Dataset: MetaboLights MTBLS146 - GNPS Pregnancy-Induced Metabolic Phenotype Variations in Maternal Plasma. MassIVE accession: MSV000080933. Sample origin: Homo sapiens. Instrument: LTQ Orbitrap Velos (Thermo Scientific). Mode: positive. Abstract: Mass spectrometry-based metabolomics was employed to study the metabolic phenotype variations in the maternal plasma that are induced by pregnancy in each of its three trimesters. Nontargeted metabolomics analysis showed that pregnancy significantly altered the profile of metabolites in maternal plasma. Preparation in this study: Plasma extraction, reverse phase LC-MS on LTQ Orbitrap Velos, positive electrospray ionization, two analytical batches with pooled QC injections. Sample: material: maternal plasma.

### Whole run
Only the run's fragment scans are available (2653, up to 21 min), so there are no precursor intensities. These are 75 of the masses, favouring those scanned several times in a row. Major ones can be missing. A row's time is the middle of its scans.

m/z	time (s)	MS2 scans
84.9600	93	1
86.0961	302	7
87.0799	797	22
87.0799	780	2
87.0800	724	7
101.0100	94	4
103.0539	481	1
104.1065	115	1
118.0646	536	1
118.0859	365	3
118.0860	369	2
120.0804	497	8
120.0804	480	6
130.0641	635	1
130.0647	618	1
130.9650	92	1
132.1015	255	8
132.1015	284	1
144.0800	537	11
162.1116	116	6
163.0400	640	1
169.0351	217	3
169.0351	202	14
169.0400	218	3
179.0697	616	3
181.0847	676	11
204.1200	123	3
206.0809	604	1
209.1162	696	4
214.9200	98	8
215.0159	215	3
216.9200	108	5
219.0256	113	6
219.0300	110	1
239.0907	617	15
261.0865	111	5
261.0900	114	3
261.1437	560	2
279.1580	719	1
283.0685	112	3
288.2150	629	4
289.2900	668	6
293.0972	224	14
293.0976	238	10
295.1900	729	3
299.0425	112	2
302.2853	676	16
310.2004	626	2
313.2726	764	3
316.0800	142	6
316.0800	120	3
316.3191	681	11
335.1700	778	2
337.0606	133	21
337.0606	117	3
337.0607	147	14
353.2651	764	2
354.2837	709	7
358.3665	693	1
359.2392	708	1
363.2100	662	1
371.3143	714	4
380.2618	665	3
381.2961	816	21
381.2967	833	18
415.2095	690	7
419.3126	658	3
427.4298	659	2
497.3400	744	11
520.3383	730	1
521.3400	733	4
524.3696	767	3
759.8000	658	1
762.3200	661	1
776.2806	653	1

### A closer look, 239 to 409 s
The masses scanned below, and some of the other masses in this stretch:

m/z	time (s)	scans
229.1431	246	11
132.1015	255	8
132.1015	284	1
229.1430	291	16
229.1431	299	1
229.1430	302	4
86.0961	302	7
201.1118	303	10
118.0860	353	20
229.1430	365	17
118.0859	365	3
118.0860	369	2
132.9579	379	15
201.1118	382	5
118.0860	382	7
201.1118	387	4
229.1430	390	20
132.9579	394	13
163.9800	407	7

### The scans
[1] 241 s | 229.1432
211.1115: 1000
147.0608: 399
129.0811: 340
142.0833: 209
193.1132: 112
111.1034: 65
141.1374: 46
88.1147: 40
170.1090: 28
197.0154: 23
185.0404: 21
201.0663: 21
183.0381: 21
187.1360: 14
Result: Ion formula C12H21O4+; adduct and structure open. This scan alone may not settle the call. Some main peaks are unassigned, so the spectrum may be mixed.

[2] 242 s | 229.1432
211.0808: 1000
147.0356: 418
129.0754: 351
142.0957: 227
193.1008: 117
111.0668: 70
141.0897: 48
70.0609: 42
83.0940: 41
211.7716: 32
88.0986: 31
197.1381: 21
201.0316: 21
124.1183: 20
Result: Ion formula C12H21O4+; adduct and structure open. This scan alone may not settle the call. Some main peaks are unassigned, so the spectrum may be mixed.

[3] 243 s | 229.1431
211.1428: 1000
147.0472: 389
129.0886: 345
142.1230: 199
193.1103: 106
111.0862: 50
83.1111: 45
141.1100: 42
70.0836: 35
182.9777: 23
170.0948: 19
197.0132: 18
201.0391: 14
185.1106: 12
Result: Ion formula probably C12H21O4+. This scan alone may not settle the call. Some main peaks are unassigned, so the spectrum may be mixed.

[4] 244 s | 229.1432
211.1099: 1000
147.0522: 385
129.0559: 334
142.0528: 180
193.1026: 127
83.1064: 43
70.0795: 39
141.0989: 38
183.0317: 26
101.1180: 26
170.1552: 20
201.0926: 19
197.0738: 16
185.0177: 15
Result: Ion formula probably C12H21O4+. This scan alone may not settle the call. Some main peaks are unassigned, so the spectrum may be mixed.

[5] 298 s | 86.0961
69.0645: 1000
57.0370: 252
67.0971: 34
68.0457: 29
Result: Ion formula probably C5H12N+. Some main peaks are unassigned, so the spectrum may be mixed.

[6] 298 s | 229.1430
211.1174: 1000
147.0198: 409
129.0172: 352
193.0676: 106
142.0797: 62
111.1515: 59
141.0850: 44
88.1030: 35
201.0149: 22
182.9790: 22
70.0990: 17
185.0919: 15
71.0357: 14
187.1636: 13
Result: Ion formula probably C12H21O4+. This scan alone may not settle the call. Some main peaks are unassigned, so the spectrum may be mixed.

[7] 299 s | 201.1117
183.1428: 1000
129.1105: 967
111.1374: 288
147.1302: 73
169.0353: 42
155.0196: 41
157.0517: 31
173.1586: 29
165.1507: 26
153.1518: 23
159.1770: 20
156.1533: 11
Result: Ion formula probably C10H17O4+. This scan alone may not settle the call. Some main peaks are unassigned, so the spectrum may be mixed.

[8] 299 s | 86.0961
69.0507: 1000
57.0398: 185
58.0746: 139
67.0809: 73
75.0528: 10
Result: Ion formula C5H12N+; adduct and structure open. This scan alone may not settle the call. Some main peaks are unassigned, so the spectrum may be mixed.

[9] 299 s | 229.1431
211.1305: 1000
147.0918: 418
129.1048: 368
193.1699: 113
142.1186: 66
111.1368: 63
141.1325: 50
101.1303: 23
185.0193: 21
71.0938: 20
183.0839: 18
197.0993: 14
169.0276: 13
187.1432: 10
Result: Ion formula probably C12H21O4+. This scan alone may not settle the call.

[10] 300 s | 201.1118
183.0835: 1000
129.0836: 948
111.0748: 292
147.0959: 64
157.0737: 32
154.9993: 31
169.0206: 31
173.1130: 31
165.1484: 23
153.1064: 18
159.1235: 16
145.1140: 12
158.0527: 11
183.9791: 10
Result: Ion formula probably C10H17O4+. This scan alone may not settle the call. Some main peaks are unassigned, so the spectrum may be mixed.

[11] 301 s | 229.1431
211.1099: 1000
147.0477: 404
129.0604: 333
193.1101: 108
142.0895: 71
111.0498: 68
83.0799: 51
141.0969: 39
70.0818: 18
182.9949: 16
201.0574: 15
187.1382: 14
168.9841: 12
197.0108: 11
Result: Ion formula probably C12H21O4+. This scan alone may not settle the call. Some main peaks are unassigned, so the spectrum may be mixed.

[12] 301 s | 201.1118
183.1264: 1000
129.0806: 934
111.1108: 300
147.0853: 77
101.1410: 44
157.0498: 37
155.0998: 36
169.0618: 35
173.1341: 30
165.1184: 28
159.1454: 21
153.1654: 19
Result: Ion formula probably C10H17O4+. This scan alone may not settle the call. Some main peaks are unassigned, so the spectrum may be mixed.

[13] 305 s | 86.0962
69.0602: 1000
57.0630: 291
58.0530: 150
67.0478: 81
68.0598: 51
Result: Ion formula probably C5H12N+. Some main peaks are unassigned, so the spectrum may be mixed.

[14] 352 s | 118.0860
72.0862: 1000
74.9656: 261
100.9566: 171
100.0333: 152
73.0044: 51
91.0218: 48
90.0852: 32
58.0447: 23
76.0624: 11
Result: Ion formula probably C5H12NO2+. Some main peaks are unassigned, so the spectrum may be mixed.

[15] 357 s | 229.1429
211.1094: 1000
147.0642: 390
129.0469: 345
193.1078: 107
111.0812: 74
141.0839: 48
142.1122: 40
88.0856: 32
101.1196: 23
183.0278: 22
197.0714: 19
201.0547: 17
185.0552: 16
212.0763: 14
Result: Ion formula probably C12H21O4+. This scan alone may not settle the call. Some main peaks are unassigned, so the spectrum may be mixed.

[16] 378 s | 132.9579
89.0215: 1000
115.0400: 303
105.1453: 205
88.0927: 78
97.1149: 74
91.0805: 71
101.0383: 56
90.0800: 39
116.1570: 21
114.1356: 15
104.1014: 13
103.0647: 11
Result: Reads as inorganic or metal-containing ion. This scan alone may not settle the call.

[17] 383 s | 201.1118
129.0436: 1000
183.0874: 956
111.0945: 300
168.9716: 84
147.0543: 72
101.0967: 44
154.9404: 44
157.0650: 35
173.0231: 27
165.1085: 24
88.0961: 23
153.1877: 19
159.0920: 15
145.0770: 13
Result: Ion formula probably C10H17O4+. This scan alone may not settle the call. Some main peaks are unassigned, so the spectrum may be mixed.

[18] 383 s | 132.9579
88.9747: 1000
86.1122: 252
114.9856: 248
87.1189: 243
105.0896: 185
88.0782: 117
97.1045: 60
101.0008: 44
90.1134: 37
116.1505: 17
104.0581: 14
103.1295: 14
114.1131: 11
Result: Reads as inorganic or metal-containing ion. This scan alone may not settle the call.

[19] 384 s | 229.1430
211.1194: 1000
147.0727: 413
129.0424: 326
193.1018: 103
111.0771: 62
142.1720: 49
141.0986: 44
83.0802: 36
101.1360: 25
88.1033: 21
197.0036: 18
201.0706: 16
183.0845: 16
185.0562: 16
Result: Ion formula probably C12H21O4+. This scan alone may not settle the call. Some main peaks are unassigned, so the spectrum may be mixed.

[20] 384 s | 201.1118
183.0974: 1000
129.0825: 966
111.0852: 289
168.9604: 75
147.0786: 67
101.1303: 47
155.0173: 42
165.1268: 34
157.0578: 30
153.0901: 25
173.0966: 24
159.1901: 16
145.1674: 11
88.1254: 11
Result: Ion formula probably C10H17O4+. This scan alone may not settle the call. Some main peaks are unassigned, so the spectrum may be mixed.

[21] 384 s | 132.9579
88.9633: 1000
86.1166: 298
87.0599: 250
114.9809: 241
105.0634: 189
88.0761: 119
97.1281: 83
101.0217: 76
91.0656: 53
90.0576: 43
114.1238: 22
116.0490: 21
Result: Reads as inorganic or metal-containing ion. This scan alone may not settle the call.

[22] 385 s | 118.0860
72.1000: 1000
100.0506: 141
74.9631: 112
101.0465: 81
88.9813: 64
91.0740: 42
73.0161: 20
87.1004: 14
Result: Ion formula C5H12NO2+; adduct and structure open. Some main peaks are unassigned, so the spectrum may be mixed.

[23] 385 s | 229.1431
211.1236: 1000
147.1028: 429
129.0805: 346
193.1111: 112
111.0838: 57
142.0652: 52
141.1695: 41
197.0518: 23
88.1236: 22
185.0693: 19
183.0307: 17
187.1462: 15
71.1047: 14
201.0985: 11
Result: Ion formula probably C12H21O4+. This scan alone may not settle the call. Some main peaks are unassigned, so the spectrum may be mixed.

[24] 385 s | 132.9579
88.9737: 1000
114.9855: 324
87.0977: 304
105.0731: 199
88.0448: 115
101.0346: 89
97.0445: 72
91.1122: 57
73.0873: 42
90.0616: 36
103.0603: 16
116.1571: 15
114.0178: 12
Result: Reads as inorganic or metal-containing ion. This scan alone may not settle the call.

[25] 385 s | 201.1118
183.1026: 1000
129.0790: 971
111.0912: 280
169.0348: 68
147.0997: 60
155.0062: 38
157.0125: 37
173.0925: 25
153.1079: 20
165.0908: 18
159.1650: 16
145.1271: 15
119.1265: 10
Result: Ion formula probably C10H17O4+. This scan alone may not settle the call. Some main peaks are unassigned, so the spectrum may be mixed.

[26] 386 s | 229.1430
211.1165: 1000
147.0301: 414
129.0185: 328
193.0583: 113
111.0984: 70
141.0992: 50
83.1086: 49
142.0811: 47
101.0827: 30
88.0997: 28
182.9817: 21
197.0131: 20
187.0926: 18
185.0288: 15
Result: Ion formula probably C12H21O4+. This scan alone may not settle the call. Some main peaks are unassigned, so the spectrum may be mixed.

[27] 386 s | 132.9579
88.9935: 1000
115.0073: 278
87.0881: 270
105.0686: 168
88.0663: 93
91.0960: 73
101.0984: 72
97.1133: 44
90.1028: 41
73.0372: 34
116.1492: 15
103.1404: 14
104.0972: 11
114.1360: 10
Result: Reads as inorganic or metal-containing ion. This scan alone may not settle the call.

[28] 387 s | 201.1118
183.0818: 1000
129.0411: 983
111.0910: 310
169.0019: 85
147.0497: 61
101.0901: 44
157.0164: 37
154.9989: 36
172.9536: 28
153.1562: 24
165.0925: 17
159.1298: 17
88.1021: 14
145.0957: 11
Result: Ion formula probably C10H17O4+. This scan alone may not settle the call. Some main peaks are unassigned, so the spectrum may be mixed.

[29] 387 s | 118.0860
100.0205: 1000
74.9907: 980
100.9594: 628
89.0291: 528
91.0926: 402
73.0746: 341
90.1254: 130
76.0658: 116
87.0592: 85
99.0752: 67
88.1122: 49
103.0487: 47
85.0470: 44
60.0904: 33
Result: Ion formula probably C5H12NO2+. Some main peaks are unassigned, so the spectrum may be mixed.

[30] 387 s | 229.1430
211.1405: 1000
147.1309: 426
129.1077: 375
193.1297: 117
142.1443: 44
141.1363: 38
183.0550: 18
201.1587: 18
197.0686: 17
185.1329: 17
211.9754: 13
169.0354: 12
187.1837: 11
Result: Ion formula C12H21O4+; adduct and structure open. This scan alone may not settle the call. Some main peaks are unassigned, so the spectrum may be mixed.

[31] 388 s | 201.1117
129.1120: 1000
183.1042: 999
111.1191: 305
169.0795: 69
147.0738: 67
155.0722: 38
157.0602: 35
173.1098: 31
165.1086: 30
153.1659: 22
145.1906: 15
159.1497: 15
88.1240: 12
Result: Ion formula probably C10H17O4+. This scan alone may not settle the call.

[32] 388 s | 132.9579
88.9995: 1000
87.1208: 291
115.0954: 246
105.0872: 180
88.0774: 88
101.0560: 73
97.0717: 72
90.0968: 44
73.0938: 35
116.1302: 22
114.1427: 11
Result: Reads as inorganic or metal-containing ion. This scan alone may not settle the call.

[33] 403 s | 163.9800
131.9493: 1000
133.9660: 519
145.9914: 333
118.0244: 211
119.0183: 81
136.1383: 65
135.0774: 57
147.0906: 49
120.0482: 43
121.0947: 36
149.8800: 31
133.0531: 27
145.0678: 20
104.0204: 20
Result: Reads as inorganic or metal-containing ion. This scan alone may not settle the call.

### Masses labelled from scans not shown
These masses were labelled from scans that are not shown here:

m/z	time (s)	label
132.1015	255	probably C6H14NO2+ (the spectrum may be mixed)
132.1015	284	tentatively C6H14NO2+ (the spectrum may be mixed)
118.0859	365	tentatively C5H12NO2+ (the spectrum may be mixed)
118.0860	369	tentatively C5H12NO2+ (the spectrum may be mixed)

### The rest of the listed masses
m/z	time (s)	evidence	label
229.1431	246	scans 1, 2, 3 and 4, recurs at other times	probably C12H21O4+ (the spectrum may be mixed) (perhaps background, or a peak's tail)
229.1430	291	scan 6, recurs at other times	tentatively C12H21O4+ (the spectrum may be mixed) (perhaps background, or a peak's tail)
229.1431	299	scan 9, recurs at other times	tentatively C12H21O4+ (perhaps background, or a peak's tail)
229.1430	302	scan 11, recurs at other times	tentatively C12H21O4+ (the spectrum may be mixed) (perhaps background, or a peak's tail)
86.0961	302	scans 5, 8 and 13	tentatively C5H12N+ (the spectrum may be mixed)
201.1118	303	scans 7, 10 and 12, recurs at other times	tentatively C10H17O4+ (the spectrum may be mixed) (perhaps background, or a peak's tail)
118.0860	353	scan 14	tentatively C5H12NO2+ (the spectrum may be mixed)
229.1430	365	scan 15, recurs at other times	tentatively C12H21O4+ (the spectrum may be mixed) (perhaps background, or a peak's tail)
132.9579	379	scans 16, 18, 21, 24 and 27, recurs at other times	probably an inorganic or metal-containing ion (perhaps background, or a peak's tail)
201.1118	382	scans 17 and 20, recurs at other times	tentatively C10H17O4+ (the spectrum may be mixed) (perhaps background, or a peak's tail)
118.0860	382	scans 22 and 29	probably C5H12NO2+ (the spectrum may be mixed)
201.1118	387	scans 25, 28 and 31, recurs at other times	tentatively C10H17O4+ (the spectrum may be mixed) (perhaps background, or a peak's tail)
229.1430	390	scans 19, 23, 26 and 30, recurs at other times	tentatively C12H21O4+ (the spectrum may be mixed) (perhaps background, or a peak's tail)
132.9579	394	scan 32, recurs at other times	probably an inorganic or metal-containing ion (perhaps background, or a peak's tail)
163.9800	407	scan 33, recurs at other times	probably an inorganic or metal-containing ion (perhaps background, or a peak's tail)